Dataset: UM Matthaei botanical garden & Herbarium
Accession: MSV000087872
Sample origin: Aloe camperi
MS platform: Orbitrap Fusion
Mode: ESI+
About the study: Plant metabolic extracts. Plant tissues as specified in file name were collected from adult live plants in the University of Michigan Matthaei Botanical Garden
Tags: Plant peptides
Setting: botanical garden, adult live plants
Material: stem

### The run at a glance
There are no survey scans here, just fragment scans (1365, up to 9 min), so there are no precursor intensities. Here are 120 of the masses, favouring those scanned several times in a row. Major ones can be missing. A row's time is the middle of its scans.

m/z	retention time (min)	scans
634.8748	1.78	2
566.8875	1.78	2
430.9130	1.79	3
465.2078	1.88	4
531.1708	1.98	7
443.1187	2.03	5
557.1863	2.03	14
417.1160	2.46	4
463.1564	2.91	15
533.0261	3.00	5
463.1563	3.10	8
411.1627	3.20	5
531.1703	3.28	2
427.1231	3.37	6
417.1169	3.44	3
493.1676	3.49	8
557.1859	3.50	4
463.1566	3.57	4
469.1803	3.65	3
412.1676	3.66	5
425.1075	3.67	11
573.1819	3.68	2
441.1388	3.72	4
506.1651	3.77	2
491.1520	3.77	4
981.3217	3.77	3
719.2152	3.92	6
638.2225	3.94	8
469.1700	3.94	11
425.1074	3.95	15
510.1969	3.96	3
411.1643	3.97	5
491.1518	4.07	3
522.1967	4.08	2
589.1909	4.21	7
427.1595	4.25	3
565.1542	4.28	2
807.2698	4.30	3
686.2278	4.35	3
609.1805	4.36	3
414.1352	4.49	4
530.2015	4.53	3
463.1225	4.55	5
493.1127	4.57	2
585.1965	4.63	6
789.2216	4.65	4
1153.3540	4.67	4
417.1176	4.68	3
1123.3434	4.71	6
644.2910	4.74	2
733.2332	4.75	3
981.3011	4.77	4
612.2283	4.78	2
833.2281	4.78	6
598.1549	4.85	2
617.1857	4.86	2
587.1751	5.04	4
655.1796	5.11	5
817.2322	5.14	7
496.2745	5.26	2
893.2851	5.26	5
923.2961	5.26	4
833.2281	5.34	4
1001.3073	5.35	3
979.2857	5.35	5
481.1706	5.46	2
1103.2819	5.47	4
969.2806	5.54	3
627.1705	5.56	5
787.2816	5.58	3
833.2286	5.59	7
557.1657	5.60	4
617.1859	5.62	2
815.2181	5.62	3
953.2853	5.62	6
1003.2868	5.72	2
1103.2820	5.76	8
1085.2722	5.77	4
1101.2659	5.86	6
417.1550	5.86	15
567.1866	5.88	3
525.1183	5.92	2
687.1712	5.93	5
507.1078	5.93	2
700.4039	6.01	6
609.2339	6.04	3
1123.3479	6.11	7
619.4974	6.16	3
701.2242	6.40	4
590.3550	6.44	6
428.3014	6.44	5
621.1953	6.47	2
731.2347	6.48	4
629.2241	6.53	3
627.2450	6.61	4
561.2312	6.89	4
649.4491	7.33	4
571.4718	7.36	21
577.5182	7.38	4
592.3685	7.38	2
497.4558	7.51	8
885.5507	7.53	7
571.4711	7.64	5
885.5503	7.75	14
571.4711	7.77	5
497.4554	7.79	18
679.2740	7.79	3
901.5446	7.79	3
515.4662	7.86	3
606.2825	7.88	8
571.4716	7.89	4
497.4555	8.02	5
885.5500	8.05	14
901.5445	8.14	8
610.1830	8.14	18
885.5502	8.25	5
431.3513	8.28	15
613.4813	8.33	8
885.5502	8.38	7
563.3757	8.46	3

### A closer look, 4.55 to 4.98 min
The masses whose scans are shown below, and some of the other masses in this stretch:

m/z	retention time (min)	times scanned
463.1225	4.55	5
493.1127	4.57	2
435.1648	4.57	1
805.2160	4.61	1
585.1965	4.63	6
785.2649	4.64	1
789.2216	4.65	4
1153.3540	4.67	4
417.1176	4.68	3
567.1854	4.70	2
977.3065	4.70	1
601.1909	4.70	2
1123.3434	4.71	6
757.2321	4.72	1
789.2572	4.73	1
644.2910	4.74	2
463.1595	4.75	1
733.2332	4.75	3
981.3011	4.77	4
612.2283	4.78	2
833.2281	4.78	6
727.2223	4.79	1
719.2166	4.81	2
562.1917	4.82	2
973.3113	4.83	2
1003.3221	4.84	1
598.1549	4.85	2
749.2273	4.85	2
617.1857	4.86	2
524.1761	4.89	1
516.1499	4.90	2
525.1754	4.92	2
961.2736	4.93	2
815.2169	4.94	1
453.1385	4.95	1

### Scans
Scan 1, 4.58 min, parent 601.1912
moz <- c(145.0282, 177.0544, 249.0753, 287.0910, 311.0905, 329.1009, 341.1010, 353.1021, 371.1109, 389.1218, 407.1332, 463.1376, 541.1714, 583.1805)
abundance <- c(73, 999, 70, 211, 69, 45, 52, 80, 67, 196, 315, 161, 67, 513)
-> Ion C30H33O13+, likely [M+H]+ of C30H32O13; structure open.
Peak formulas, by exact mass: m/z 583.1805 C30H31O12+ | m/z 541.1714 C28H29O11+ | m/z 463.1376 C26H23O8+ | m/z 407.1332 C20H23O9+ | m/z 389.1218 C20H21O8+ | m/z 371.1109 C20H19O7+ | m/z 353.1021 C20H17O6+ | m/z 341.1010 C19H17O6+ | m/z 329.1009 C18H17O6+ | m/z 311.0905 C18H15O5+ | m/z 287.0910 C16H15O5+ | m/z 249.0753 C13H13O5+ | m/z 177.0544 C10H9O3+ | m/z 145.0282 C9H5O2+

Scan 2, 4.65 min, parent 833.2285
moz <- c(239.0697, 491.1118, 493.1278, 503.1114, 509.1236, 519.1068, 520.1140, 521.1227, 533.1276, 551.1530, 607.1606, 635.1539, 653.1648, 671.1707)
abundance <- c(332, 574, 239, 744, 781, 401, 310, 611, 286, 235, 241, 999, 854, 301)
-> Ion C42H41O18+, likely [M+H]+ of C42H40O18; structure open. Class: Anthracenes.
Peak formulas, by exact mass: m/z 653.1648 C36H29O12+ | m/z 635.1539 C36H27O11+ | m/z 607.1606 C35H27O10+ | m/z 551.1530 C29H27O11+ | m/z 533.1276 C25H25O13+ | m/z 521.1227 C31H21O8+ | m/z 520.1140 C31H20O8+• | m/z 519.1068 C31H19O8+ | m/z 509.1236 C30H21O8+ | m/z 503.1114 C31H19O7+ | m/z 493.1278 C30H21O7+ | m/z 491.1118 C30H19O7+ | m/z 239.0697 C15H11O3+

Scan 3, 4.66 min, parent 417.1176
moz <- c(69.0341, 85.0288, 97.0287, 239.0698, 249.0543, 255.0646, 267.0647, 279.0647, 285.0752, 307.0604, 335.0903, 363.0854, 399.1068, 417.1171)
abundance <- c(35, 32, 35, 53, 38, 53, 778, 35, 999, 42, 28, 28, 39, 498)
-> Ion C21H21O9+, likely [M+H]+ of C21H20O9; structure open.
Peak formulas, by exact mass: m/z 417.1171 C21H21O9+ (precursor) | m/z 307.0604 C18H11O5+ | m/z 285.0752 C16H13O5+ | m/z 267.0647 C16H11O4+ | m/z 255.0646 C15H11O4+ | m/z 239.0698 C15H11O3+

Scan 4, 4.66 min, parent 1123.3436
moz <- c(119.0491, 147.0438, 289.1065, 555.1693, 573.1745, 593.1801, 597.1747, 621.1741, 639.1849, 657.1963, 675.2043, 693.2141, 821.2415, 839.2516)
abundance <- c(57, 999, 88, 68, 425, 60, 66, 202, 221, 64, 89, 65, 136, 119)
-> Ion formula probably C53H59N2O25+. This ion alone may not settle the call.
Peak formulas, by exact mass: m/z 693.2141 C31H37N2O16+ | m/z 675.2043 C31H35N2O15+ | m/z 289.1065 C16H17O5+ | m/z 147.0438 C9H7O2+ | m/z 119.0491 C8H7O+

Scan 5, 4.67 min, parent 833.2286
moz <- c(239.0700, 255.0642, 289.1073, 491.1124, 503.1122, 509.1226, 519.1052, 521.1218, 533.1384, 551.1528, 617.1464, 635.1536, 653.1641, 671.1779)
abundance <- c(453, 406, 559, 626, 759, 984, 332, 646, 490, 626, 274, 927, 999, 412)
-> Ion C42H41O18+, likely [M+H]+ of C42H40O18; structure open. Class: Anthracenes.
Peak formulas, by exact mass: m/z 671.1779 C36H31O13+ | m/z 653.1641 C36H29O12+ | m/z 635.1536 C36H27O11+ | m/z 551.1528 C29H27O11+ | m/z 521.1218 C31H21O8+ | m/z 509.1226 C30H21O8+ | m/z 503.1122 C31H19O7+ | m/z 491.1124 C30H19O7+ | m/z 289.1073 C16H17O5+ | m/z 255.0642 C15H11O4+ | m/z 239.0700 C15H11O3+

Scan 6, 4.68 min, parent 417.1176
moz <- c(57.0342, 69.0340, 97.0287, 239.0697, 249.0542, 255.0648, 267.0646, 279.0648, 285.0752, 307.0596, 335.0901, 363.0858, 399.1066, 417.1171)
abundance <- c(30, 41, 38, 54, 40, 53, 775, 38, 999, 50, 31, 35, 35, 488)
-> Ion C21H21O9+, likely [M+H]+ of C21H20O9; structure open.
Peak formulas, by exact mass: m/z 417.1171 C21H21O9+ (precursor) | m/z 307.0596 C18H11O5+ | m/z 285.0752 C16H13O5+ | m/z 267.0646 C16H11O4+ | m/z 255.0648 C15H11O4+ | m/z 249.0542 C16H9O3+ | m/z 239.0697 C15H11O3+ | m/z 69.0340 C4H5O+

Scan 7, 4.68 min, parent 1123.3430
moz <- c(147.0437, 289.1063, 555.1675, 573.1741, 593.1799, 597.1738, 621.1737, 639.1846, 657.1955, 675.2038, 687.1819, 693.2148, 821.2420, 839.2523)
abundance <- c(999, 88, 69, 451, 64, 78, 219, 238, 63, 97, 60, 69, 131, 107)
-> Ion formula probably C53H59N2O25+. This ion alone may not settle the call.
Peak formulas, by exact mass: m/z 675.2038 C31H35N2O15+ | m/z 289.1063 C16H17O5+ | m/z 147.0437 C9H7O2+

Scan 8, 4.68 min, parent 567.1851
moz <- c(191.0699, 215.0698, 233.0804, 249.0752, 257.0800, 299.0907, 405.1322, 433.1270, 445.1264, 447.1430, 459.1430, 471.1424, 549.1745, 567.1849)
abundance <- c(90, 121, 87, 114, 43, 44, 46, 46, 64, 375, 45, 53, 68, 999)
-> Ion C30H31O11+, likely [M+H]+ of C30H30O11; structure open.
Peak formulas, by exact mass: m/z 567.1849 C30H31O11+ (precursor) | m/z 549.1745 C30H29O10+ | m/z 471.1424 C28H23O7+ | m/z 459.1430 C27H23O7+ | m/z 447.1430 C26H23O7+ | m/z 445.1264 C26H21O7+ | m/z 433.1270 C25H21O7+ | m/z 405.1322 C24H21O6+ | m/z 299.0907 C17H15O5+ | m/z 257.0800 C15H13O4+ | m/z 249.0752 C13H13O5+ | m/z 233.0804 C13H13O4+ | m/z 215.0698 C13H11O3+ | m/z 191.0699 C11H11O3+

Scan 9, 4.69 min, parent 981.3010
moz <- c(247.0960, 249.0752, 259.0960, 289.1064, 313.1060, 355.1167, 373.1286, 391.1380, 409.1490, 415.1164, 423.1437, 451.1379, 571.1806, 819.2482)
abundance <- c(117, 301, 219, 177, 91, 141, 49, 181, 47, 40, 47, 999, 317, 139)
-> Ion formula probably C48H53O22+.
Peak formulas, by exact mass: m/z 819.2482 C42H43O17+ | m/z 571.1806 C29H31O12+ | m/z 451.1379 C25H23O8+ | m/z 423.1437 C24H23O7+ | m/z 415.1164 C25H19O6+ | m/z 409.1490 C20H25O9+ | m/z 391.1380 C20H23O8+ | m/z 373.1286 C20H21O7+ | m/z 355.1167 C20H19O6+ | m/z 313.1060 C18H17O5+ | m/z 289.1064 C16H17O5+ | m/z 259.0960 C15H15O4+ | m/z 249.0752 C13H13O5+ | m/z 247.0960 C14H15O4+

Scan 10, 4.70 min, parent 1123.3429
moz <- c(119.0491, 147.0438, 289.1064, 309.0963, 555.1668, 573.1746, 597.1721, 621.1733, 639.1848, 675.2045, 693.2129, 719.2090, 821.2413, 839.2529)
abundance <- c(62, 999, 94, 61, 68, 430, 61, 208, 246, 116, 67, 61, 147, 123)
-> Ion formula probably C53H59N2O25+. This ion alone may not settle the call.
Peak formulas, by exact mass: m/z 693.2129 C31H37N2O16+ | m/z 309.0963 C15H17O7+ | m/z 289.1064 C16H17O5+ | m/z 147.0438 C9H7O2+ | m/z 119.0491 C8H7O+

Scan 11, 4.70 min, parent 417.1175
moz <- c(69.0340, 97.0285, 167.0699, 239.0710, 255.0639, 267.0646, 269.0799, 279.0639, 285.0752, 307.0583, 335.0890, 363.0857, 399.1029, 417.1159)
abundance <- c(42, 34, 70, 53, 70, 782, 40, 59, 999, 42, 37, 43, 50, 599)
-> Ion C21H21O9+, likely [M+H]+ of C21H20O9; structure open.
Peak formulas, by exact mass: m/z 417.1159 C21H21O9+ (precursor) | m/z 363.0857 C21H15O6+ | m/z 285.0752 C16H13O5+ | m/z 269.0799 C16H13O4+ | m/z 267.0646 C16H11O4+ | m/z 239.0710 C15H11O3+ | m/z 167.0699 C9H11O3+ | m/z 69.0340 C4H5O+

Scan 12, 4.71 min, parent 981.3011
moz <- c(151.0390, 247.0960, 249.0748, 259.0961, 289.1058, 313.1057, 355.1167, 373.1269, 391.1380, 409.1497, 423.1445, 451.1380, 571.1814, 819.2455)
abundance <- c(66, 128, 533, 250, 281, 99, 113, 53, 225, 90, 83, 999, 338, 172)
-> Ion formula probably C48H53O22+.
Peak formulas, by exact mass: m/z 571.1814 C29H31O12+ | m/z 451.1380 C25H23O8+ | m/z 423.1445 C24H23O7+ | m/z 409.1497 C20H25O9+ | m/z 391.1380 C20H23O8+ | m/z 373.1269 C20H21O7+ | m/z 355.1167 C20H19O6+ | m/z 259.0961 C15H15O4+ | m/z 249.0748 C13H13O5+ | m/z 247.0960 C14H15O4+ | m/z 151.0390 C8H7O3+

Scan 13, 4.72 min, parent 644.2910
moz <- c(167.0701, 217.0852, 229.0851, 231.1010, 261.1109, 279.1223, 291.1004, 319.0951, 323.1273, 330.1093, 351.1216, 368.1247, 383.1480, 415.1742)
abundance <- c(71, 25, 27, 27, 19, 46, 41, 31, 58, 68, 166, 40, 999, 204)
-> Ion formula probably C30H46NO14+. This scan alone may not settle the call. Some main peaks are unassigned, so the spectrum may be mixed.

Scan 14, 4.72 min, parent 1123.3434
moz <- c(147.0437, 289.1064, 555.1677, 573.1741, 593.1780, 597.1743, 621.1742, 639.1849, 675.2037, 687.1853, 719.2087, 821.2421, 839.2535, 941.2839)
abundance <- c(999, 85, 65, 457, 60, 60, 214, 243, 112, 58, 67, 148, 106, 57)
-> Ion formula probably C53H59N2O25+. This ion alone may not settle the call.
Peak formulas, by exact mass: m/z 675.2037 C31H35N2O15+ | m/z 289.1064 C16H17O5+ | m/z 147.0437 C9H7O2+

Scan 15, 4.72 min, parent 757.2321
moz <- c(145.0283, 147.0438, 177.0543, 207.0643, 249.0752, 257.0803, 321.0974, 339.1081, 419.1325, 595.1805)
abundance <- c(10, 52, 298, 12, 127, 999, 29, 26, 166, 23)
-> Tentative formulas, best first: C37H41O17+, score 0.70; C35H42NaO17+, score 0.09. If right, neutral C37H40O17, [M+H]+. Under C37H41O17+: assigned ions: 419.1325 C21H23O9+, 257.0803 C15H13O4+, 249.0752 C13H13O5+, 177.0543 C10H9O3+, 147.0438 C9H7O2+.

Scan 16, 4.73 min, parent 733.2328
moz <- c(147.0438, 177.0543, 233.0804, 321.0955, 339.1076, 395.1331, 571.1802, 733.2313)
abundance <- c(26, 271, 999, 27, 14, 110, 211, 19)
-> Ion C35H41O17+, likely [M+H]+ of C35H40O17; structure open.
Peak formulas, by exact mass: m/z 733.2313 C35H41O17+ (precursor) | m/z 571.1802 C29H31O12+ | m/z 395.1331 C19H23O9+ | m/z 233.0804 C13H13O4+ | m/z 177.0543 C10H9O3+

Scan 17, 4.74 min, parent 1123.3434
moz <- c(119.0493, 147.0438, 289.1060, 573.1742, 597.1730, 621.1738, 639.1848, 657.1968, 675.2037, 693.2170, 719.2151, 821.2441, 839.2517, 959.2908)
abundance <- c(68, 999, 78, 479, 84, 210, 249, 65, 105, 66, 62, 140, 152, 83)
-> Ion formula probably C53H59N2O25+. This ion alone may not settle the call.
Peak formulas, by exact mass: m/z 675.2037 C31H35N2O15+ | m/z 289.1060 C16H17O5+ | m/z 147.0438 C9H7O2+ | m/z 119.0493 C8H7O+

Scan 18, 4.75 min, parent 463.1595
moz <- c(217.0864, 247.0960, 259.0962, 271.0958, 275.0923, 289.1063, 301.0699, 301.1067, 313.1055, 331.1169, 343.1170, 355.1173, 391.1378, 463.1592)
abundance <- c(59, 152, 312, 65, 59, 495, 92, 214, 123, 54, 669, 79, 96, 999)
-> Ion formula probably C23H27O10+.
Peak formulas, by exact mass: m/z 463.1592 C23H27O10+ (precursor) | m/z 391.1378 C20H23O8+ | m/z 355.1173 C20H19O6+ | m/z 343.1170 C19H19O6+ | m/z 331.1169 C18H19O6+ | m/z 301.1067 C17H17O5+ | m/z 301.0699 C16H13O6+ | m/z 289.1063 C16H17O5+ | m/z 275.0923 C15H15O5+ | m/z 271.0958 C16H15O4+ | m/z 259.0962 C15H15O4+ | m/z 247.0960 C14H15O4+ | m/z 217.0864 C13H13O3+

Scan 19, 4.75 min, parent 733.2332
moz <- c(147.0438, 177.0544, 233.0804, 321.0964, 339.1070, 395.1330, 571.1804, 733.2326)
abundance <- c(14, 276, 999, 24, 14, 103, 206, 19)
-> Ion C35H41O17+, likely [M+H]+ of C35H40O17; structure open.
Peak formulas, by exact mass: m/z 733.2326 C35H41O17+ (precursor) | m/z 571.1804 C29H31O12+ | m/z 395.1330 C19H23O9+ | m/z 233.0804 C13H13O4+ | m/z 177.0544 C10H9O3+

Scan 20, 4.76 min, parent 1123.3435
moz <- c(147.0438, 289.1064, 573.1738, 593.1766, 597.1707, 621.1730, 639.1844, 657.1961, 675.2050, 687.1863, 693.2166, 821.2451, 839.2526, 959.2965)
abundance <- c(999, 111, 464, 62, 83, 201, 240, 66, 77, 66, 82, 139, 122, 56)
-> Ion formula probably C53H59N2O25+. This ion alone may not settle the call.
Peak formulas, by exact mass: m/z 289.1064 C16H17O5+ | m/z 147.0438 C9H7O2+

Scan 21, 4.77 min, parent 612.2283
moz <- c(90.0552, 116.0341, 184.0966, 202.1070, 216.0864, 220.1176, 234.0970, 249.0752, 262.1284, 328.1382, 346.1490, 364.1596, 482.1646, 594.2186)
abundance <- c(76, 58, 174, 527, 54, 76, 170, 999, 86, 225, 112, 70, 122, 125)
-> Ion C28H38NO14+, likely [M+H]+ of C28H37NO14; structure open.
Peak formulas, by exact mass: m/z 594.2186 C28H36NO13+ | m/z 482.1646 C22H28NO11+ | m/z 364.1596 C15H26NO9+ | m/z 346.1490 C15H24NO8+ | m/z 328.1382 C15H22NO7+ | m/z 262.1284 C11H20NO6+ | m/z 249.0752 C13H13O5+ | m/z 234.0970 C9H16NO6+ | m/z 220.1176 C9H18NO5+ | m/z 216.0864 C9H14NO5+ | m/z 202.1070 C9H16NO4+ | m/z 184.0966 C9H14NO3+ | m/z 116.0341 C4H6NO3+ | m/z 90.0552 C3H8NO2+

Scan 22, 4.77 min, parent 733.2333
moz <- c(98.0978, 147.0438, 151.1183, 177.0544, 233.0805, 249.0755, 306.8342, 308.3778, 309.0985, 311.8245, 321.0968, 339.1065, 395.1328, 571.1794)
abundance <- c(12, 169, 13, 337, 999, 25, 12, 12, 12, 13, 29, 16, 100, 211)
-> Ion C35H41O17+, likely [M+H]+ of C35H40O17; structure open.
Peak formulas, by exact mass: m/z 571.1794 C29H31O12+ | m/z 395.1328 C19H23O9+ | m/z 233.0805 C13H13O4+ | m/z 177.0544 C10H9O3+ | m/z 147.0438 C9H7O2+

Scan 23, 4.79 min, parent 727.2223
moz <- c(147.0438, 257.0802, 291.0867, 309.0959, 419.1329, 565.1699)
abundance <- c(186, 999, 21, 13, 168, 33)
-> Composition C36H39O16+; not identified further.
Peak formulas, by exact mass: m/z 419.1329 C21H23O9+ | m/z 257.0802 C15H13O4+ | m/z 147.0438 C9H7O2+
Chance of each structure for C36H38O16 [M+H]+: 0.20 Licorice glycoside A, COc1cc(C=CC(=O)OCC2(O)COC(OC3C(Oc4ccc(C=CC(=O)c5ccc(O)cc5O)cc4)OC(CO)C(O)C3O)C2O)ccc1O | 0.04 Licorice glycoside C1, COc1cc(C=CC(=O)OCC2(O)COC(OC3C(Oc4ccc(C5CC(=O)c6ccc(O)cc6O5)cc4)OC(CO)C(O)C3O)C2O)ccc1O | 0.76 not listed

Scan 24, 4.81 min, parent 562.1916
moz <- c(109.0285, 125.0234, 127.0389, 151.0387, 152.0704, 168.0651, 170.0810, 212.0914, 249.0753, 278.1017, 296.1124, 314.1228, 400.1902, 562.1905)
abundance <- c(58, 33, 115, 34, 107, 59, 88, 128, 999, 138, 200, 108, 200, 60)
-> Ion formula probably C27H32NO12+.
Peak formulas, by exact mass: m/z 562.1905 C27H32NO12+ (precursor) | m/z 314.1228 C14H20NO7+ | m/z 296.1124 C14H18NO6+ | m/z 278.1017 C14H16NO5+ | m/z 249.0753 C13H13O5+ | m/z 212.0914 C10H14NO4+ | m/z 170.0810 C8H12NO3+ | m/z 168.0651 C8H10NO3+ | m/z 152.0704 C8H10NO2+ | m/z 127.0389 C6H7O3+ | m/z 109.0285 C6H5O2+

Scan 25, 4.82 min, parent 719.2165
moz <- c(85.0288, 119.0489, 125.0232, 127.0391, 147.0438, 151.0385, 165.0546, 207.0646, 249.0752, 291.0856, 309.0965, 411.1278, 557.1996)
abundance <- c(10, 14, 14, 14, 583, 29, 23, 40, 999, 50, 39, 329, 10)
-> Ion C34H39O17+, likely [M+H]+ of C34H38O17; structure open. Class: Organooxygen compounds.
Peak formulas, by exact mass: m/z 411.1278 C19H23O10+ | m/z 291.0856 C15H15O6+ | m/z 249.0752 C13H13O5+ | m/z 207.0646 C11H11O4+ | m/z 147.0438 C9H7O2+
Chance of each structure for C34H38O17 [M+H]+: 0.19 Aloenin B, COc1cc(-c2c(C)cc(OC3OC(CO)C(O)C(O)C3O)cc2OC2OC(CO)C(O)C(O)C2OC(=O)C=Cc2ccc(O)cc2)oc(=O)c1 | 0.81 not listed

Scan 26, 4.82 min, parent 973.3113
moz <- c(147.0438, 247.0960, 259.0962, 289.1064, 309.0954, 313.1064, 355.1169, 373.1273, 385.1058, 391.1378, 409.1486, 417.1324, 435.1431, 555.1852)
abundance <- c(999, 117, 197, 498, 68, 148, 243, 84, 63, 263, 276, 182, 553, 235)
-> Ion C50H53O20+, likely [M+H]+ of C50H52O20; structure open.
Peak formulas, by exact mass: m/z 555.1852 C29H31O11+ | m/z 435.1431 C25H23O7+ | m/z 417.1324 C25H21O6+ | m/z 409.1486 C20H25O9+ | m/z 391.1378 C20H23O8+ | m/z 385.1058 C24H17O5+ | m/z 373.1273 C20H21O7+ | m/z 355.1169 C20H19O6+ | m/z 313.1064 C18H17O5+ | m/z 289.1064 C16H17O5+ | m/z 259.0962 C15H15O4+ | m/z 247.0960 C14H15O4+ | m/z 147.0438 C9H7O2+

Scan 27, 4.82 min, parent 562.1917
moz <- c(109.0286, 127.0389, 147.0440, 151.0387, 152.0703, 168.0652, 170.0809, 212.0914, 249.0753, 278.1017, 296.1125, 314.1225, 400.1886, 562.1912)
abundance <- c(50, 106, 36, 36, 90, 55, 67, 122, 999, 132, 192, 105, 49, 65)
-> Ion formula probably C27H32NO12+.
Peak formulas, by exact mass: m/z 562.1912 C27H32NO12+ (precursor) | m/z 314.1225 C14H20NO7+ | m/z 296.1125 C14H18NO6+ | m/z 278.1017 C14H16NO5+ | m/z 249.0753 C13H13O5+ | m/z 212.0914 C10H14NO4+ | m/z 170.0809 C8H12NO3+ | m/z 168.0652 C8H10NO3+ | m/z 152.0703 C8H10NO2+ | m/z 127.0389 C6H7O3+ | m/z 109.0286 C6H5O2+

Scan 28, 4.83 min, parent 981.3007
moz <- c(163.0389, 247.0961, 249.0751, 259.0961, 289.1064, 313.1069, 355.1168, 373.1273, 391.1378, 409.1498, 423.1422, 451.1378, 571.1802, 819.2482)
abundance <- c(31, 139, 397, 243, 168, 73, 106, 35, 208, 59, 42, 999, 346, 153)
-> Ion formula probably C48H53O22+.
Peak formulas, by exact mass: m/z 819.2482 C42H43O17+ | m/z 571.1802 C29H31O12+ | m/z 451.1378 C25H23O8+ | m/z 423.1422 C24H23O7+ | m/z 409.1498 C20H25O9+ | m/z 391.1378 C20H23O8+ | m/z 355.1168 C20H19O6+ | m/z 313.1069 C18H17O5+ | m/z 289.1064 C16H17O5+ | m/z 259.0961 C15H15O4+ | m/z 249.0751 C13H13O5+ | m/z 247.0961 C14H15O4+

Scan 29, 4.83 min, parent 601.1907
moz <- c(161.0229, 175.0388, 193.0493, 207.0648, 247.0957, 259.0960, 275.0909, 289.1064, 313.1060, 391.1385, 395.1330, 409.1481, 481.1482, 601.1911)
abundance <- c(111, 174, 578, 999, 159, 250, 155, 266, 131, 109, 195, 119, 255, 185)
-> Ion formula probably C30H33O13+. This scan alone may not settle the call.
Peak formulas, by exact mass: m/z 601.1911 C30H33O13+ (precursor) | m/z 481.1482 C26H25O9+ | m/z 409.1481 C20H25O9+ | m/z 395.1330 C19H23O9+ | m/z 391.1385 C20H23O8+ | m/z 313.1060 C18H17O5+ | m/z 289.1064 C16H17O5+ | m/z 275.0909 C15H15O5+ | m/z 259.0960 C15H15O4+ | m/z 247.0957 C14H15O4+ | m/z 207.0648 C11H11O4+ | m/z 193.0493 C10H9O4+ | m/z 175.0388 C10H7O3+ | m/z 161.0229 C9H5O3+

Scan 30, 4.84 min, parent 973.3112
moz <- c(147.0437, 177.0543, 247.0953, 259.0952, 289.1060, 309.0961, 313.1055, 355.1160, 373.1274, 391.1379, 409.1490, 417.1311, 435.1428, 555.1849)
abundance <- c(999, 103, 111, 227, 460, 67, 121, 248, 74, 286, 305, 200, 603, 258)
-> Ion C50H53O20+, likely [M+H]+ of C50H52O20; structure open.
Peak formulas, by exact mass: m/z 555.1849 C29H31O11+ | m/z 435.1428 C25H23O7+ | m/z 409.1490 C20H25O9+ | m/z 391.1379 C20H23O8+ | m/z 373.1274 C20H21O7+ | m/z 309.0961 C15H17O7+ | m/z 289.1060 C16H17O5+ | m/z 177.0543 C10H9O3+ | m/z 147.0437 C9H7O2+

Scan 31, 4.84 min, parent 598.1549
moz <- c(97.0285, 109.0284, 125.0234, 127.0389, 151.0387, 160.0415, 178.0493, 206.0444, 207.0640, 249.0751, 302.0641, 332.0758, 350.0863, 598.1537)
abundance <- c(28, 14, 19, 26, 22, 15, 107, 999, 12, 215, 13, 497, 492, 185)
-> Tentative formulas, best first: C29H28NO13+, score 0.63. Under C29H28NO13+: peaks explained: 350.0863 C16H16NO8+, 332.0758 C16H14NO7+, 249.0751 C13H13O5+, 206.0444 C10H8NO4+, 178.0493 C9H8NO3+.

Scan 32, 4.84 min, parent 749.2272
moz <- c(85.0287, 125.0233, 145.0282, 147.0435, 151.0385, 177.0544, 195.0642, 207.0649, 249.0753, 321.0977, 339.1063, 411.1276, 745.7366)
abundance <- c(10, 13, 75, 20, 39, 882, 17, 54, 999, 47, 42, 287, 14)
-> Level 3: related to the [M+H]+ ion of Aloenin B, COc1cc(-c2c(C)cc(OC3OC(CO)C(O)C(O)C3O)cc2OC2OC(CO)C(O)C(O)C2OC(=O)C=Cc2ccc(O)cc2)oc(=O)c1, with +CH2O (+30.0106 Da). Formula C35H40O18, [M+H]+. The link is tentative.
Peak formulas, by exact mass: m/z 411.1276 C19H23O10+ | m/z 339.1063 C16H19O8+ | m/z 321.0977 C16H17O7+ | m/z 249.0753 C13H13O5+ | m/z 207.0649 C11H11O4+ | m/z 177.0544 C10H9O3+ | m/z 151.0385 C8H7O3+ | m/z 147.0435 C9H7O2+ | m/z 125.0233 C6H5O3+ | m/z 85.0287 C4H5O2+

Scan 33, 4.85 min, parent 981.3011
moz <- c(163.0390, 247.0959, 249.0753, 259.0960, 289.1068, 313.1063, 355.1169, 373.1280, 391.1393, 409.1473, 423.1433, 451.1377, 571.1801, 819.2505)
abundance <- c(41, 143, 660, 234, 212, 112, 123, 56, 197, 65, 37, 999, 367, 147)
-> Ion formula probably C48H53O22+.
Peak formulas, by exact mass: m/z 819.2505 C42H43O17+ | m/z 571.1801 C29H31O12+ | m/z 451.1377 C25H23O8+ | m/z 391.1393 C20H23O8+ | m/z 373.1280 C20H21O7+ | m/z 355.1169 C20H19O6+ | m/z 313.1063 C18H17O5+ | m/z 289.1068 C16H17O5+ | m/z 259.0960 C15H15O4+ | m/z 249.0753 C13H13O5+ | m/z 247.0959 C14H15O4+ | m/z 163.0390 C9H7O3+

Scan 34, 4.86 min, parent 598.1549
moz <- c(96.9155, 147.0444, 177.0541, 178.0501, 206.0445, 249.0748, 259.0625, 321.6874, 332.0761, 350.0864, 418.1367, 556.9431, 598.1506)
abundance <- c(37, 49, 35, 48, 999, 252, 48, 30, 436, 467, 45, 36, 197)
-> Tentative formulas, best first: C29H28NO13+, score 0.66. Under C29H28NO13+: assigned ions: 350.0864 C16H16NO8+, 332.0761 C16H14NO7+, 249.0748 C13H13O5+, 206.0445 C10H8NO4+, 178.0501 C9H8NO3+, 147.0444 C9H7O2+.

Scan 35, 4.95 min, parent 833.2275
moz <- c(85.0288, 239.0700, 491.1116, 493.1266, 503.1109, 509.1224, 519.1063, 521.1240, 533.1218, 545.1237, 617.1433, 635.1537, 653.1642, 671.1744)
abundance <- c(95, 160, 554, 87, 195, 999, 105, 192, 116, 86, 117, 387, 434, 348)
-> Ion C42H41O18+, likely [M+H]+ of C42H40O18; structure open. Class: Anthracenes.
Peak formulas, by exact mass: m/z 671.1744 C36H31O13+ | m/z 653.1642 C36H29O12+ | m/z 635.1537 C36H27O11+ | m/z 545.1237 C33H21O8+ | m/z 533.1218 C32H21O8+ | m/z 521.1240 C31H21O8+ | m/z 519.1063 C31H19O8+ | m/z 509.1224 C30H21O8+ | m/z 503.1109 C31H19O7+ | m/z 493.1266 C30H21O7+ | m/z 491.1116 C30H19O7+ | m/z 239.0700 C15H11O3+ | m/z 85.0288 C4H5O2+

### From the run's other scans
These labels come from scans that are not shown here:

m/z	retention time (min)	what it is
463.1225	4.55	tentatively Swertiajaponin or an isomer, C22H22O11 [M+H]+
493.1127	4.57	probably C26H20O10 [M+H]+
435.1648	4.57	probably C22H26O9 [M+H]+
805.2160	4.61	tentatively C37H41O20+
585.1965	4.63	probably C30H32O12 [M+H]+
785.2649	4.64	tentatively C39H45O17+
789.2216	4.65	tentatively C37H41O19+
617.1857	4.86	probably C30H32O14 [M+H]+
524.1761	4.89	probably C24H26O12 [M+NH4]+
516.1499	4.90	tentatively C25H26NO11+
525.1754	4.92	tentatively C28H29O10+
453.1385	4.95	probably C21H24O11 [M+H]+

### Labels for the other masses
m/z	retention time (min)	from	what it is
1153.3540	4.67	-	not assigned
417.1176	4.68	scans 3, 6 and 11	probably C21H20O9 [M+H]+
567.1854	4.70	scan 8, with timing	probably [M+H-H2O]+ of the molecule that gives 585.1965 (C30H32O12)
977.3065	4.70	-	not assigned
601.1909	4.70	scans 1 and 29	probably C30H32O13 [M+H]+
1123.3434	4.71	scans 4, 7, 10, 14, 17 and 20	tentatively C53H59N2O25+
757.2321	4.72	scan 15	not assigned
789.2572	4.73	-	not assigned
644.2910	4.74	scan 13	tentatively C30H46NO14+ (the spectrum may be mixed)
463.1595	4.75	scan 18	tentatively C23H27O10+
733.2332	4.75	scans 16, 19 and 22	probably C35H40O17 [M+H]+
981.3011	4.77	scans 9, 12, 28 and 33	tentatively C48H53O22+
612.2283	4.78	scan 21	probably C28H37NO14 [M+H]+
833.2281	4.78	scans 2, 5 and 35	probably C42H40O18 [M+H]+
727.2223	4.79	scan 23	C36H39O16+
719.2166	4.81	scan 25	probably C34H38O17 [M+H]+
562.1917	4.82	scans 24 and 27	tentatively C27H32NO12+
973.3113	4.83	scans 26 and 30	probably C50H52O20 [M+H]+
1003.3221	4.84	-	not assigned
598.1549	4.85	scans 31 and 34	not assigned
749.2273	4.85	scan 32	probably C35H40O18 [M+H]+
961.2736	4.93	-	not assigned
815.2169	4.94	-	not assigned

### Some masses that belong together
- At 4.63 min, 2 masses probably come from one molecule, C30H32O12: 585.1965 [M+H]+ and 567.1854 [M+H-H2O]+.